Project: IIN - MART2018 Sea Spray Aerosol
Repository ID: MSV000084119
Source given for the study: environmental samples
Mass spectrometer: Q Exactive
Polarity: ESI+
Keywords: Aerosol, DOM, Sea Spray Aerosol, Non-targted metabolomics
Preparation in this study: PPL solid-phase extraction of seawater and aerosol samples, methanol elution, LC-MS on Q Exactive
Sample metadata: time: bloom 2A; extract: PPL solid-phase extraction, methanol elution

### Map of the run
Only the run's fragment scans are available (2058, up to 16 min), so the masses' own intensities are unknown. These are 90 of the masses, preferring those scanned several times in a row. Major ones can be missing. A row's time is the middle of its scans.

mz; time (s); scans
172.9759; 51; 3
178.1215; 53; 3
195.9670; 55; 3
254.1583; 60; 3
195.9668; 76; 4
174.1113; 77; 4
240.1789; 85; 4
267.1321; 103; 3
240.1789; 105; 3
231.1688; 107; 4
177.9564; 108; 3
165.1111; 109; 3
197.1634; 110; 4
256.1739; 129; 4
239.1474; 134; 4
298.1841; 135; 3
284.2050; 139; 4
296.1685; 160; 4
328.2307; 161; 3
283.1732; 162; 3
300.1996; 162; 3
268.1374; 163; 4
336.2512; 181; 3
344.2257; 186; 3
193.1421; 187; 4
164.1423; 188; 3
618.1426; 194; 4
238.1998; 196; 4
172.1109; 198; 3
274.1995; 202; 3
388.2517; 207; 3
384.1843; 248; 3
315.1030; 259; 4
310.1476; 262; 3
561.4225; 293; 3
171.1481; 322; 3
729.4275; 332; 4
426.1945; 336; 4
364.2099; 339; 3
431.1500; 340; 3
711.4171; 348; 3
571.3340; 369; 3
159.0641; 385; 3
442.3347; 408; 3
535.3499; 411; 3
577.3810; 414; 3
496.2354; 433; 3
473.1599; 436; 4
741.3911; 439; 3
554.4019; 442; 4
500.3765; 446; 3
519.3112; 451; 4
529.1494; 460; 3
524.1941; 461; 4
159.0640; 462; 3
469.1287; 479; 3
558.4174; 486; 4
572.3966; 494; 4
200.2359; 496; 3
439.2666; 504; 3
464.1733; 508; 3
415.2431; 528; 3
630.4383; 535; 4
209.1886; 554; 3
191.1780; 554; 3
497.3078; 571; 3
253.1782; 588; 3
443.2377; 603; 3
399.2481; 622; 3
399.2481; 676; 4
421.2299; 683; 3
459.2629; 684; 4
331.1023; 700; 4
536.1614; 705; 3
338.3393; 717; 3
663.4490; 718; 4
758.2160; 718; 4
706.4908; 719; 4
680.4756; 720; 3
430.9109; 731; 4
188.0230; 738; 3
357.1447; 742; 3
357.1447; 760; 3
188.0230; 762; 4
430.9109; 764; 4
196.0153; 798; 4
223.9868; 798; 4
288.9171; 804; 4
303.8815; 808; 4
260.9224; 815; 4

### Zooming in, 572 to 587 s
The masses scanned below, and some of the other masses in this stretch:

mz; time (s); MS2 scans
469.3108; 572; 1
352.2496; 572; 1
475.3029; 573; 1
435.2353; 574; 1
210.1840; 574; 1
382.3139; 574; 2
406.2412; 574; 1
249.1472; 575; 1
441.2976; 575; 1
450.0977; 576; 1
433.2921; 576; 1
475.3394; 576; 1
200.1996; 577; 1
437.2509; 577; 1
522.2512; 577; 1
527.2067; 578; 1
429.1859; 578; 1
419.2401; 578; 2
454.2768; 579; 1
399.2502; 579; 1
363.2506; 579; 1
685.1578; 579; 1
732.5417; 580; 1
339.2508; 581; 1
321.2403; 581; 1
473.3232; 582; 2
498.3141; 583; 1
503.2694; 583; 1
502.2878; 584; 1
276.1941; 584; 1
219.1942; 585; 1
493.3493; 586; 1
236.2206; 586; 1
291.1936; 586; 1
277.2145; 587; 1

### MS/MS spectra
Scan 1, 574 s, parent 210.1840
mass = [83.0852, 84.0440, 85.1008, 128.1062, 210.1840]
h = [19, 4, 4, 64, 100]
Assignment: Ion formula C13H24NO+; adduct and structure open.
Annotated peaks: 83.0852 = C6H11+ | 84.0440 = C4H6NO+ | 85.1008 = C6H13+ | 128.1062 = C7H14NO+ | 210.1840 = C13H24NO+ precursor

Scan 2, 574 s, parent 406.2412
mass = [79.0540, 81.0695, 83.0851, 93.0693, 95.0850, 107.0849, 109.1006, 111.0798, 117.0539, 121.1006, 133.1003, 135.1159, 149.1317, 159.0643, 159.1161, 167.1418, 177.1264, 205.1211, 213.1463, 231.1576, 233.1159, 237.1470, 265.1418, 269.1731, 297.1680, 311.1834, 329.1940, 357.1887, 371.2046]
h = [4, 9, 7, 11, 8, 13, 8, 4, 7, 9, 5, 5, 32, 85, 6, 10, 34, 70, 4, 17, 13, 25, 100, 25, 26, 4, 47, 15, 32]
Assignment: Precursor loses H2O + NH3 to 371.2046. Fragments with one fitting formula: 167.1418 C11H19O+, 159.1161 C12H15+, 159.0643 C7H11O4+, 149.1317 C11H17+, 135.1159 C10H15+, 121.1006 C9H13+, 117.0539 C5H9O3+, 109.1006 C8H13+, 107.0849 C8H11+, 95.0850 C7H11+, 93.0693 C7H9+, 83.0851 C6H11+, 81.0695 C6H9+. Formula candidates: C19H36NO8+, score 0.50. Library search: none.

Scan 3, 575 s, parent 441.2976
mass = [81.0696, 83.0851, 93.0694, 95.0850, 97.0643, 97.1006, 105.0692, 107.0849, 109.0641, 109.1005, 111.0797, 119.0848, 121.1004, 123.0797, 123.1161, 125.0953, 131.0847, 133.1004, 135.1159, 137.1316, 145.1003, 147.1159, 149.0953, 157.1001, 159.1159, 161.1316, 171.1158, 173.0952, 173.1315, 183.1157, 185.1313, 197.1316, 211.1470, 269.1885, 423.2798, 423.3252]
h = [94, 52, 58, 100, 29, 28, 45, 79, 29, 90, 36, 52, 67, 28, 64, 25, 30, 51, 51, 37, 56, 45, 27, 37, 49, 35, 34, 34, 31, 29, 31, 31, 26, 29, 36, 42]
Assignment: Ion formula C28H41O4+; adduct and structure open.
Annotated peaks: 81.0696 = C6H9+ | 83.0851 = C6H11+ | 93.0694 = C7H9+ | 95.0850 = C7H11+ | 97.0643 = C6H9O+ | 97.1006 = C7H13+ | 105.0692 = C8H9+ | 107.0849 = C8H11+ | 109.0641 = C7H9O+ | 109.1005 = C8H13+ | 111.0797 = C7H11O+ | 119.0848 = C9H11+ | 121.1004 = C9H13+ | 123.0797 = C8H11O+ | 123.1161 = C9H15+ | 125.0953 = C8H13O+ | 131.0847 = C10H11+ | 133.1004 = C10H13+ | 135.1159 = C10H15+ | 137.1316 = C10H17+ | 145.1003 = C11H13+ | 147.1159 = C11H15+ | 149.0953 = C10H13O+ | 157.1001 = C12H13+ | 159.1159 = C12H15+ | 161.1316 = C12H17+ | 171.1158 = C13H15+ | 173.0952 = C12H13O+ | 173.1315 = C13H17+ | 183.1157 = C14H15+ | 185.1313 = C14H17+ | 197.1316 = C15H17+ | 211.1470 = C16H19+ | 269.1885 = C19H25O+

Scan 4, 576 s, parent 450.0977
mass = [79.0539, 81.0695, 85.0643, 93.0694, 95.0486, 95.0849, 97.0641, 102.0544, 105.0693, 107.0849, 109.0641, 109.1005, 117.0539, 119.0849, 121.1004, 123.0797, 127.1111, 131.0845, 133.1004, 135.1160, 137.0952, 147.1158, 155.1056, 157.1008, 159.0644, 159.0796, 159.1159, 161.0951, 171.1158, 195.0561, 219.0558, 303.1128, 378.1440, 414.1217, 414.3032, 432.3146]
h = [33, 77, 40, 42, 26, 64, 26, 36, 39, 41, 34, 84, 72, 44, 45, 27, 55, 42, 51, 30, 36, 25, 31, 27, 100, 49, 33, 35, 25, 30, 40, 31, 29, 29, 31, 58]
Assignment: Precursor loses HCl to 414.1217. Fragments with one fitting formula: 171.1158 C13H15+, 159.1159 C12H15+, 159.0644 C7H11O4+, 155.1056 C9H15O2+, 147.1158 C11H15+, 137.0952 C9H13O+, 135.1160 C10H15+, 133.1004 C10H13+, 131.0845 C10H11+, 127.1111 C8H15O+, 123.0797 C8H11O+, 121.1004 C9H13+, 119.0849 C9H11+, 117.0539 C5H9O3+, 109.1005 C8H13+, 109.0641 C7H9O+, 107.0849 C8H11+, 105.0693 C8H9+, 102.0544 C4H8NO2+, 97.0641 C6H9O+, 95.0849 C7H11+, 95.0486 C6H7O+, 93.0694 C7H9+, 85.0643 C5H9O+, 81.0695 C6H9+, 79.0539 C6H7+. Formula candidates: C24H20NO6S+, score 0.40; C18H21NNaO11+, score 0.31; C13H25NO14P+, score 0.13. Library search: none.

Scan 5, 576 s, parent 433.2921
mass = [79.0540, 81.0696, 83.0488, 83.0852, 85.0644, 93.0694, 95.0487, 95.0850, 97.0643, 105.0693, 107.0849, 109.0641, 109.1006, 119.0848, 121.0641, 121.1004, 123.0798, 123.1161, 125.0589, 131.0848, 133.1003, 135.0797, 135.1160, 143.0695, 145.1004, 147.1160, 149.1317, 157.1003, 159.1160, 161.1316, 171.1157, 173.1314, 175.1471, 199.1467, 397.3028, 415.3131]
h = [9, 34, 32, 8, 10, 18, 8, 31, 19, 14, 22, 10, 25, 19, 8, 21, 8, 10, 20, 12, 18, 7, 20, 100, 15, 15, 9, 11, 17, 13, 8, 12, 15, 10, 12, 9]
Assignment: Ion formula C26H41O5+; adduct and structure open.
Annotated peaks: 79.0540 = C6H7+ | 81.0696 = C6H9+ | 83.0488 = C5H7O+ | 83.0852 = C6H11+ | 85.0644 = C5H9O+ | 93.0694 = C7H9+ | 95.0487 = C6H7O+ | 95.0850 = C7H11+ | 97.0643 = C6H9O+ | 105.0693 = C8H9+ | 107.0849 = C8H11+ | 109.0641 = C7H9O+ | 109.1006 = C8H13+ | 119.0848 = C9H11+ | 121.0641 = C8H9O+ | 121.1004 = C9H13+ | 123.0798 = C8H11O+ | 123.1161 = C9H15+ | 125.0589 = C7H9O2+ | 131.0848 = C10H11+ | 133.1003 = C10H13+ | 135.0797 = C9H11O+ | 135.1160 = C10H15+ | 143.0695 = C7H11O3+ | 145.1004 = C11H13+ | 147.1160 = C11H15+ | 149.1317 = C11H17+ | 157.1003 = C12H13+ | 159.1160 = C12H15+ | 161.1316 = C12H17+ | 171.1157 = C13H15+ | 173.1314 = C13H17+ | 175.1471 = C13H19+ | 199.1467 = C15H19+

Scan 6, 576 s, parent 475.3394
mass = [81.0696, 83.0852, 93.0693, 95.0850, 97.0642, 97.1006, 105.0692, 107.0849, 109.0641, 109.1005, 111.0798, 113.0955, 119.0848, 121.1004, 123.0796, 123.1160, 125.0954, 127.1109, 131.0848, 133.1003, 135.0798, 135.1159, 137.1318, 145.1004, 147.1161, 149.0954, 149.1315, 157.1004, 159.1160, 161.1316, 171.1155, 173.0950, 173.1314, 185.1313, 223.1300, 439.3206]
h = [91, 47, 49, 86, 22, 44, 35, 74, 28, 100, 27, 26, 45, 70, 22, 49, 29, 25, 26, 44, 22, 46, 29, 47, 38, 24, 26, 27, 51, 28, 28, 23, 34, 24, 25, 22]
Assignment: Ion formula C29H47O5+; adduct and structure open.
Annotated peaks: 81.0696 = C6H9+ | 83.0852 = C6H11+ | 93.0693 = C7H9+ | 95.0850 = C7H11+ | 97.0642 = C6H9O+ | 97.1006 = C7H13+ | 105.0692 = C8H9+ | 107.0849 = C8H11+ | 109.0641 = C7H9O+ | 109.1005 = C8H13+ | 111.0798 = C7H11O+ | 113.0955 = C7H13O+ | 119.0848 = C9H11+ | 121.1004 = C9H13+ | 123.0796 = C8H11O+ | 123.1160 = C9H15+ | 125.0954 = C8H13O+ | 127.1109 = C8H15O+ | 131.0848 = C10H11+ | 133.1003 = C10H13+ | 135.0798 = C9H11O+ | 135.1159 = C10H15+ | 137.1318 = C10H17+ | 145.1004 = C11H13+ | 147.1161 = C11H15+ | 149.0954 = C10H13O+ | 149.1315 = C11H17+ | 157.1004 = C12H13+ | 159.1160 = C12H15+ | 161.1316 = C12H17+ | 171.1155 = C13H15+ | 173.0950 = C12H13O+ | 173.1314 = C13H17+ | 185.1313 = C14H17+

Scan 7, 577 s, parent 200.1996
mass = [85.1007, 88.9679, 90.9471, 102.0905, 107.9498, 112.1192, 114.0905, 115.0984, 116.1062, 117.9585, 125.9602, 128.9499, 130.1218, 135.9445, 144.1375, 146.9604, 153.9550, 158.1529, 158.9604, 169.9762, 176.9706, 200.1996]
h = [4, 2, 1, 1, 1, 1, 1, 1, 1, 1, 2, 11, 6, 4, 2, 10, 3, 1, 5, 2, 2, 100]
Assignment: Best ion formula, uncertain: C12H26NO+.

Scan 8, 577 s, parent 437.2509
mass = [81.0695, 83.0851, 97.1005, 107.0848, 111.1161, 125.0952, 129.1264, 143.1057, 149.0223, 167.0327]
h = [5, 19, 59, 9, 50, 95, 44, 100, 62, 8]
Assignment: C24H37O7+; most likely C24H36O7 as [M+H]+. No structure assigned.
Annotated peaks: 81.0695 = C6H9+ | 83.0851 = C6H11+ | 97.1005 = C7H13+ | 107.0848 = C8H11+ | 111.1161 = C8H15+ | 125.0952 = C8H13O+ | 129.1264 = C8H17O+ | 143.1057 = C8H15O2+ | 149.0223 = C8H5O3+ | 167.0327 = C8H7O4+

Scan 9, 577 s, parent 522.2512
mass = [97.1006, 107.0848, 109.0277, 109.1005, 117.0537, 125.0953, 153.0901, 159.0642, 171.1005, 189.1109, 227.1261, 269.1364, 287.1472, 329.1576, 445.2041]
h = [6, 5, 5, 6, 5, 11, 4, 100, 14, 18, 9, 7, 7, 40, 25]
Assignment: C23H40NO12+; most likely C23H36O12 as [M+NH4]+. No structure assigned. Likely class: Carboxylic acids and derivatives.
Annotated peaks: 97.1006 = C7H13+ | 107.0848 = C8H11+ | 109.0277 = C6H5O2+ | 109.1005 = C8H13+ | 117.0537 = C5H9O3+ | 125.0953 = C8H13O+ | 153.0901 = C9H13O2+ | 159.0642 = C7H11O4+ | 171.1005 = C9H15O3+ | 189.1109 = C9H17O4+ | 227.1261 = C12H19O4+ | 269.1364 = C14H21O5+ | 287.1472 = C14H23O6+ | 329.1576 = C16H25O7+ | 445.2041 = C21H33O10+

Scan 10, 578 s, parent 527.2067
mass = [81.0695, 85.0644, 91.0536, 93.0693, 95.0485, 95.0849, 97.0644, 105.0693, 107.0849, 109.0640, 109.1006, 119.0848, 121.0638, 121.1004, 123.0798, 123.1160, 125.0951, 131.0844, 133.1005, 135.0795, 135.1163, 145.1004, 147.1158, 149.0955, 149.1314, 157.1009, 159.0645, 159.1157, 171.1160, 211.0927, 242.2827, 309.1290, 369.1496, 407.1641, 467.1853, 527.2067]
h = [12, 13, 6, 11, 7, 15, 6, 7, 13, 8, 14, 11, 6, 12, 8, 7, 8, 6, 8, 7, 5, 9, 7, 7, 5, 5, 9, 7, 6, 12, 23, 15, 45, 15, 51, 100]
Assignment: Appears at about the same time as scan 9, and the two masses fit one molecule, C23H36O12, as [M+NH4]+ there and [M+Na]+ here. That would make the ion C23H36NaO12+.
Annotated peaks: 81.0695 = C6H9+ | 85.0644 = C5H9O+ | 91.0536 = C7H7+ | 93.0693 = C7H9+ | 95.0485 = C6H7O+ | 95.0849 = C7H11+ | 97.0644 = C6H9O+ | 105.0693 = C8H9+ | 107.0849 = C8H11+ | 109.0640 = C7H9O+ | 109.1006 = C8H13+ | 119.0848 = C9H11+ | 121.0638 = C8H9O+ | 121.1004 = C9H13+ | 123.0798 = C8H11O+ | 123.1160 = C9H15+ | 125.0951 = C8H13O+ | 131.0844 = C10H11+ | 133.1005 = C10H13+ | 135.0795 = C9H11O+ | 135.1163 = C10H15+ | 145.1004 = C11H13+ | 147.1158 = C11H15+ | 149.0955 = C10H13O+ | 149.1314 = C11H17+ | 157.1009 = C12H13+ | 159.0645 = C7H11O4+ | 159.1157 = C12H15+ | 171.1160 = C13H15+ | 211.0927 = C9H16NaO4+ | 309.1290 = C14H22NaO6+ | 369.1496 = C16H26NaO8+ | 407.1641 = C19H28NaO8+ | 467.1853 = C21H32NaO10+ | 527.2067 = C23H36NaO12+ precursor

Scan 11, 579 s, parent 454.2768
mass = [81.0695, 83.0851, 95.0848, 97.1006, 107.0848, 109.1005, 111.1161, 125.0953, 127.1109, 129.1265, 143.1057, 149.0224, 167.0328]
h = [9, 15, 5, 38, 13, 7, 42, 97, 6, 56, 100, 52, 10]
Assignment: Comes out with scan 8, and the two masses fit one molecule, C24H36O7, as [M+H]+ there and [M+NH4]+ here. The ion is then C24H40NO7+.
Annotated peaks: 81.0695 = C6H9+ | 83.0851 = C6H11+ | 95.0848 = C7H11+ | 97.1006 = C7H13+ | 107.0848 = C8H11+ | 109.1005 = C8H13+ | 111.1161 = C8H15+ | 125.0953 = C8H13O+ | 127.1109 = C8H15O+ | 129.1265 = C8H17O+ | 143.1057 = C8H15O2+ | 149.0224 = C8H5O3+ | 167.0328 = C8H7O4+

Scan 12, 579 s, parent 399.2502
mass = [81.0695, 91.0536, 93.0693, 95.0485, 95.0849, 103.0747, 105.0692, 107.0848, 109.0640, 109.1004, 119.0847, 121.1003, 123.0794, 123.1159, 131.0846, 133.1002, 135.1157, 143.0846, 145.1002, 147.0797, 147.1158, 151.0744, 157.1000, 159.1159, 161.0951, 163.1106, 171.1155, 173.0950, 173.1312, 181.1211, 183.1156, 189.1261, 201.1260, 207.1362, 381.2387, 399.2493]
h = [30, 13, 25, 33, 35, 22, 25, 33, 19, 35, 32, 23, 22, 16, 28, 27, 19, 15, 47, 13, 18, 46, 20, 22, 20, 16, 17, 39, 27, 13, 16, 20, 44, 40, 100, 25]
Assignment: C25H35O4+; most likely C25H34O4 as [M+H]+. No structure assigned.
Annotated peaks: 81.0695 = C6H9+ | 91.0536 = C7H7+ | 93.0693 = C7H9+ | 95.0485 = C6H7O+ | 95.0849 = C7H11+ | 103.0747 = C5H11O2+ | 105.0692 = C8H9+ | 107.0848 = C8H11+ | 109.0640 = C7H9O+ | 109.1004 = C8H13+ | 119.0847 = C9H11+ | 121.1003 = C9H13+ | 123.0794 = C8H11O+ | 123.1159 = C9H15+ | 131.0846 = C10H11+ | 133.1002 = C10H13+ | 135.1157 = C10H15+ | 143.0846 = C11H11+ | 145.1002 = C11H13+ | 147.0797 = C10H11O+ | 147.1158 = C11H15+ | 151.0744 = C9H11O2+ | 157.1000 = C12H13+ | 159.1159 = C12H15+ | 161.0951 = C11H13O+ | 163.1106 = C11H15O+ | 171.1155 = C13H15+ | 173.0950 = C12H13O+ | 173.1312 = C13H17+ | 181.1211 = C11H17O2+ | 183.1156 = C14H15+ | 189.1261 = C13H17O+ | 201.1260 = C14H17O+ | 207.1362 = C13H19O2+ | 381.2387 = C25H33O3+ | 399.2493 = C25H35O4+ precursor

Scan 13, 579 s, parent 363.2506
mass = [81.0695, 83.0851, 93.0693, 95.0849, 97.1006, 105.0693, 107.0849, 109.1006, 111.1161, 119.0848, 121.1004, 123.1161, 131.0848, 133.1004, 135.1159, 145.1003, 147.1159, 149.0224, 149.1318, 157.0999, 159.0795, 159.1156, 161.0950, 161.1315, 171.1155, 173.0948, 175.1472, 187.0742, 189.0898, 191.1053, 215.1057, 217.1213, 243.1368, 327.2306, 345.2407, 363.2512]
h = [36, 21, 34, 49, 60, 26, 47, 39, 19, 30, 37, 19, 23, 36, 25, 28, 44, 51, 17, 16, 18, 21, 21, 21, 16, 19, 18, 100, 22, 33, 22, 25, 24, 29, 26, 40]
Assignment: Ion formula C22H35O4+; adduct and structure open.
Annotated peaks: 81.0695 = C6H9+ | 83.0851 = C6H11+ | 93.0693 = C7H9+ | 95.0849 = C7H11+ | 97.1006 = C7H13+ | 105.0693 = C8H9+ | 107.0849 = C8H11+ | 109.1006 = C8H13+ | 111.1161 = C8H15+ | 119.0848 = C9H11+ | 121.1004 = C9H13+ | 123.1161 = C9H15+ | 131.0848 = C10H11+ | 133.1004 = C10H13+ | 135.1159 = C10H15+ | 145.1003 = C11H13+ | 147.1159 = C11H15+ | 149.0224 = C8H5O3+ | 149.1318 = C11H17+ | 157.0999 = C12H13+ | 159.0795 = C11H11O+ | 159.1156 = C12H15+ | 161.0950 = C11H13O+ | 161.1315 = C12H17+ | 171.1155 = C13H15+ | 173.0948 = C12H13O+ | 175.1472 = C13H19+ | 187.0742 = C12H11O2+ | 189.0898 = C12H13O2+ | 191.1053 = C12H15O2+ | 217.1213 = C14H17O2+ | 327.2306 = C22H31O2+ | 345.2407 = C22H33O3+ | 363.2512 = C22H35O4+ precursor

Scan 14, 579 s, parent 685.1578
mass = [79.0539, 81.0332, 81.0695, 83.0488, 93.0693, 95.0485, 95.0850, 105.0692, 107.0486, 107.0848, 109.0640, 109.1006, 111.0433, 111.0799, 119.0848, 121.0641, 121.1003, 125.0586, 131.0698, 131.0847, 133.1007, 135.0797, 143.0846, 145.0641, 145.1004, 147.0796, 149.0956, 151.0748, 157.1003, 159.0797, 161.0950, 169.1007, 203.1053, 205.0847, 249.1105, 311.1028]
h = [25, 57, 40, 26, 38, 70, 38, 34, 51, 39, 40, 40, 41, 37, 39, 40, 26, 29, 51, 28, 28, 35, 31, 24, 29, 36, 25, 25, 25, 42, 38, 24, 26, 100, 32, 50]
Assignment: Formula candidates: C29H33O19+, score 0.76. Top candidate: [M+H]+ of C29H32O19. Under C29H33O19+: peaks explained: 249.1105 C14H17O4+, 205.0847 C12H13O3+, 203.1053 C13H15O2+, 169.1007 C13H13+, 161.0950 C11H13O+, 159.0797 C11H11O+, 157.1003 C12H13+, 151.0748 C9H11O2+, 149.0956 C10H13O+, 147.0796 C10H11O+, 145.1004 C11H13+, 145.0641 C10H9O+, 143.0846 C11H11+, 135.0797 C9H11O+, 133.1007 C10H13+, 131.0847 C10H11+, 131.0698 C6H11O3+, 125.0586 C7H9O2+, 121.1003 C9H13+, 121.0641 C8H9O+, 119.0848 C9H11+, 111.0799 C7H11O+, 111.0433 C6H7O2+, 109.1006 C8H13+, 109.0640 C7H9O+, 107.0848 C8H11+, 107.0486 C7H7O+, 105.0692 C8H9+, 95.0850 C7H11+, 95.0485 C6H7O+, 93.0693 C7H9+, 83.0488 C5H7O+, 81.0695 C6H9+, 81.0332 C5H5O+, 79.0539 C6H7+. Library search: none.

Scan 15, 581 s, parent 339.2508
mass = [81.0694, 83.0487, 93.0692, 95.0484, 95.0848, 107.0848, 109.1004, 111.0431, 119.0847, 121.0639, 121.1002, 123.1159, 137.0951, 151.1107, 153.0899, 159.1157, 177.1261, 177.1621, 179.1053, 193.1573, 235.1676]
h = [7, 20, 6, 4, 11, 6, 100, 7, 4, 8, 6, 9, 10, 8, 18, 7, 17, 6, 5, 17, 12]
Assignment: C20H35O4+; most likely C20H34O4 as [M+H]+. No structure assigned.
Annotated peaks: 81.0694 = C6H9+ | 83.0487 = C5H7O+ | 93.0692 = C7H9+ | 95.0484 = C6H7O+ | 95.0848 = C7H11+ | 107.0848 = C8H11+ | 109.1004 = C8H13+ | 111.0431 = C6H7O2+ | 119.0847 = C9H11+ | 121.0639 = C8H9O+ | 121.1002 = C9H13+ | 123.1159 = C9H15+ | 137.0951 = C9H13O+ | 151.1107 = C10H15O+ | 153.0899 = C9H13O2+ | 159.1157 = C12H15+ | 177.1261 = C12H17O+ | 177.1621 = C13H21+ | 179.1053 = C11H15O2+ | 193.1573 = C13H21O+ | 235.1676 = C15H23O2+

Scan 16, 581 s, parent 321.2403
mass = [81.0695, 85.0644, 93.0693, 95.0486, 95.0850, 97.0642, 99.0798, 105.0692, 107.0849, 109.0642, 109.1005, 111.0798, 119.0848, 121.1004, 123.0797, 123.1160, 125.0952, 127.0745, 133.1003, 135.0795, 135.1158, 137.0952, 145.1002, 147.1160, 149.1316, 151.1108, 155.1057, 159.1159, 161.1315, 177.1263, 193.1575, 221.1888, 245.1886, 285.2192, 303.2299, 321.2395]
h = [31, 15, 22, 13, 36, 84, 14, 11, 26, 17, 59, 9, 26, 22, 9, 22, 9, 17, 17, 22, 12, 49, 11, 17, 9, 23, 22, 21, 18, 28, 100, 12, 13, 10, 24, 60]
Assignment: Elutes with scan 15, and the two masses fit one molecule, C20H34O4, as [M+H]+ there and [M+H-H2O]+ here. The ion is then C20H33O3+.
Annotated peaks: 81.0695 = C6H9+ | 85.0644 = C5H9O+ | 93.0693 = C7H9+ | 95.0486 = C6H7O+ | 95.0850 = C7H11+ | 97.0642 = C6H9O+ | 99.0798 = C6H11O+ | 105.0692 = C8H9+ | 107.0849 = C8H11+ | 109.0642 = C7H9O+ | 109.1005 = C8H13+ | 111.0798 = C7H11O+ | 119.0848 = C9H11+ | 121.1004 = C9H13+ | 123.0797 = C8H11O+ | 123.1160 = C9H15+ | 125.0952 = C8H13O+ | 127.0745 = C7H11O2+ | 133.1003 = C10H13+ | 135.0795 = C9H11O+ | 135.1158 = C10H15+ | 137.0952 = C9H13O+ | 145.1002 = C11H13+ | 147.1160 = C11H15+ | 149.1316 = C11H17+ | 151.1108 = C10H15O+ | 155.1057 = C9H15O2+ | 159.1159 = C12H15+ | 161.1315 = C12H17+ | 177.1263 = C12H17O+ | 193.1575 = C13H21O+ | 221.1888 = C15H25O+ | 245.1886 = C17H25O+ | 285.2192 = C20H29O+ | 303.2299 = C20H31O2+ | 321.2395 = C20H33O3+ precursor

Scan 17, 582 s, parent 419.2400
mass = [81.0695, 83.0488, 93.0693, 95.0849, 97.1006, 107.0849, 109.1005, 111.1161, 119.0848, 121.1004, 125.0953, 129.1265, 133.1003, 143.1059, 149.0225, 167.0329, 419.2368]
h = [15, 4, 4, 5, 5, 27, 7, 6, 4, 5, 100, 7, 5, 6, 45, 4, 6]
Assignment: Comes out with scan 8, and together they fit one molecule, C24H36O7, as [M+H]+ there and [M+H-H2O]+ here. The ion is then C24H35O6+.
Annotated peaks: 81.0695 = C6H9+ | 83.0488 = C5H7O+ | 93.0693 = C7H9+ | 95.0849 = C7H11+ | 97.1006 = C7H13+ | 107.0849 = C8H11+ | 109.1005 = C8H13+ | 111.1161 = C8H15+ | 119.0848 = C9H11+ | 121.1004 = C9H13+ | 125.0953 = C8H13O+ | 129.1265 = C8H17O+ | 133.1003 = C10H13+ | 143.1059 = C8H15O2+ | 149.0225 = C8H5O3+ | 167.0329 = C8H7O4+ | 419.2368 = C24H35O6+ precursor

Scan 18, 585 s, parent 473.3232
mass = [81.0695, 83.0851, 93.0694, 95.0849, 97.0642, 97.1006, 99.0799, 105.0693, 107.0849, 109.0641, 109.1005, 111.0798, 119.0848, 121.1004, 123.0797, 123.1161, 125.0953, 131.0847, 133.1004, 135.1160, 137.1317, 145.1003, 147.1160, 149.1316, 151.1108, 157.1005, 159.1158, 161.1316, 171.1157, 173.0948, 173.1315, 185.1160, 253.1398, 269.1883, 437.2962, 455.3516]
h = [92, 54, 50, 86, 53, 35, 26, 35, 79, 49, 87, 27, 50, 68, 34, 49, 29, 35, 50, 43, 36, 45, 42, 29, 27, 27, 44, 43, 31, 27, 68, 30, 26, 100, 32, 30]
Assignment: Ion formula C29H45O5+; adduct and structure open.
Annotated peaks: 81.0695 = C6H9+ | 83.0851 = C6H11+ | 93.0694 = C7H9+ | 95.0849 = C7H11+ | 97.0642 = C6H9O+ | 97.1006 = C7H13+ | 99.0799 = C6H11O+ | 105.0693 = C8H9+ | 107.0849 = C8H11+ | 109.0641 = C7H9O+ | 109.1005 = C8H13+ | 111.0798 = C7H11O+ | 119.0848 = C9H11+ | 121.1004 = C9H13+ | 123.0797 = C8H11O+ | 123.1161 = C9H15+ | 125.0953 = C8H13O+ | 131.0847 = C10H11+ | 133.1004 = C10H13+ | 135.1160 = C10H15+ | 137.1317 = C10H17+ | 145.1003 = C11H13+ | 147.1160 = C11H15+ | 149.1316 = C11H17+ | 151.1108 = C10H15O+ | 157.1005 = C12H13+ | 159.1158 = C12H15+ | 161.1316 = C12H17+ | 171.1157 = C13H15+ | 173.0948 = C12H13O+ | 173.1315 = C13H17+ | 185.1160 = C10H17O3+ | 269.1883 = C19H25O+

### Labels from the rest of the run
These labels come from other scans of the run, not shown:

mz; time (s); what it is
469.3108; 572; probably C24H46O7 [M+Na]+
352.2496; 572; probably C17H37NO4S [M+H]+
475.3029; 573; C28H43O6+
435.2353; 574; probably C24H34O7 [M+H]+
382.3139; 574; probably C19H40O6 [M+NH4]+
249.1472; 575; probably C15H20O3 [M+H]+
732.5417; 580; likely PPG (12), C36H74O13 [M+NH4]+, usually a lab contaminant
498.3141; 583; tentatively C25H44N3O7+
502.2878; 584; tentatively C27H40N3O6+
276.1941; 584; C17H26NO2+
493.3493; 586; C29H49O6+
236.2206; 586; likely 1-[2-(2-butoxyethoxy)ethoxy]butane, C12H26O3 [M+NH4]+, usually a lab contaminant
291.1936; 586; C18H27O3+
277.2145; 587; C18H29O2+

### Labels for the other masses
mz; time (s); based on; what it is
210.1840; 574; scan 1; C13H24NO+
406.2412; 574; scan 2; not assigned
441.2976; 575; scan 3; C28H41O4+
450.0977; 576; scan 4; not assigned
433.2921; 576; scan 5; C26H41O5+
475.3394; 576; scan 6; C29H47O5+
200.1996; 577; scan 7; tentatively C12H26NO+
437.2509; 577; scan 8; probably C24H36O7 [M+H]+
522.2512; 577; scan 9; probably C23H36O12 [M+NH4]+
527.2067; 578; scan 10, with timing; probably [M+Na]+ of the molecule that gives 522.2512 (C23H36O12)
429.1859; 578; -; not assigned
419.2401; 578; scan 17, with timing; probably [M+H-H2O]+ of the molecule that gives 437.2509 (C24H36O7)
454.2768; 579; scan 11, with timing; probably [M+NH4]+ of the molecule that gives 437.2509 (C24H36O7)
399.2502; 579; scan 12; probably C25H34O4 [M+H]+
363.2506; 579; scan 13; C22H35O4+
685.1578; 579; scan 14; not assigned
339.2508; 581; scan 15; probably C20H34O4 [M+H]+
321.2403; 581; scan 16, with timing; probably [M+H-H2O]+ of the molecule that gives 339.2508 (C20H34O4)
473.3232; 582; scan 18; C29H45O5+
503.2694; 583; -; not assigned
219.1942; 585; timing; probably [M+H]+ of the molecule that gives 236.2206 (likely 1-[2-(2-butoxyethoxy)ethoxy]butane), usually a lab contaminant

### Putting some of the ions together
- At 577 s, 3 masses probably come from one molecule, C24H36O7: 437.2509 [M+H]+, 454.2768 [M+NH4]+ and 419.2401 [M+H-H2O]+.
- At 577 s, 2 masses probably come from one molecule, C23H36O12: 522.2512 [M+NH4]+ and 527.2067 [M+Na]+.
- At 581 s, 2 masses probably come from one molecule, C20H34O4: 339.2508 [M+H]+ and 321.2403 [M+H-H2O]+.
- At 586 s, 2 masses probably come from one molecule, likely 1-[2-(2-butoxyethoxy)ethoxy]butane (C12H26O3), usually a lab contaminant: 236.2206 [M+NH4]+ and 219.1942 [M+H]+.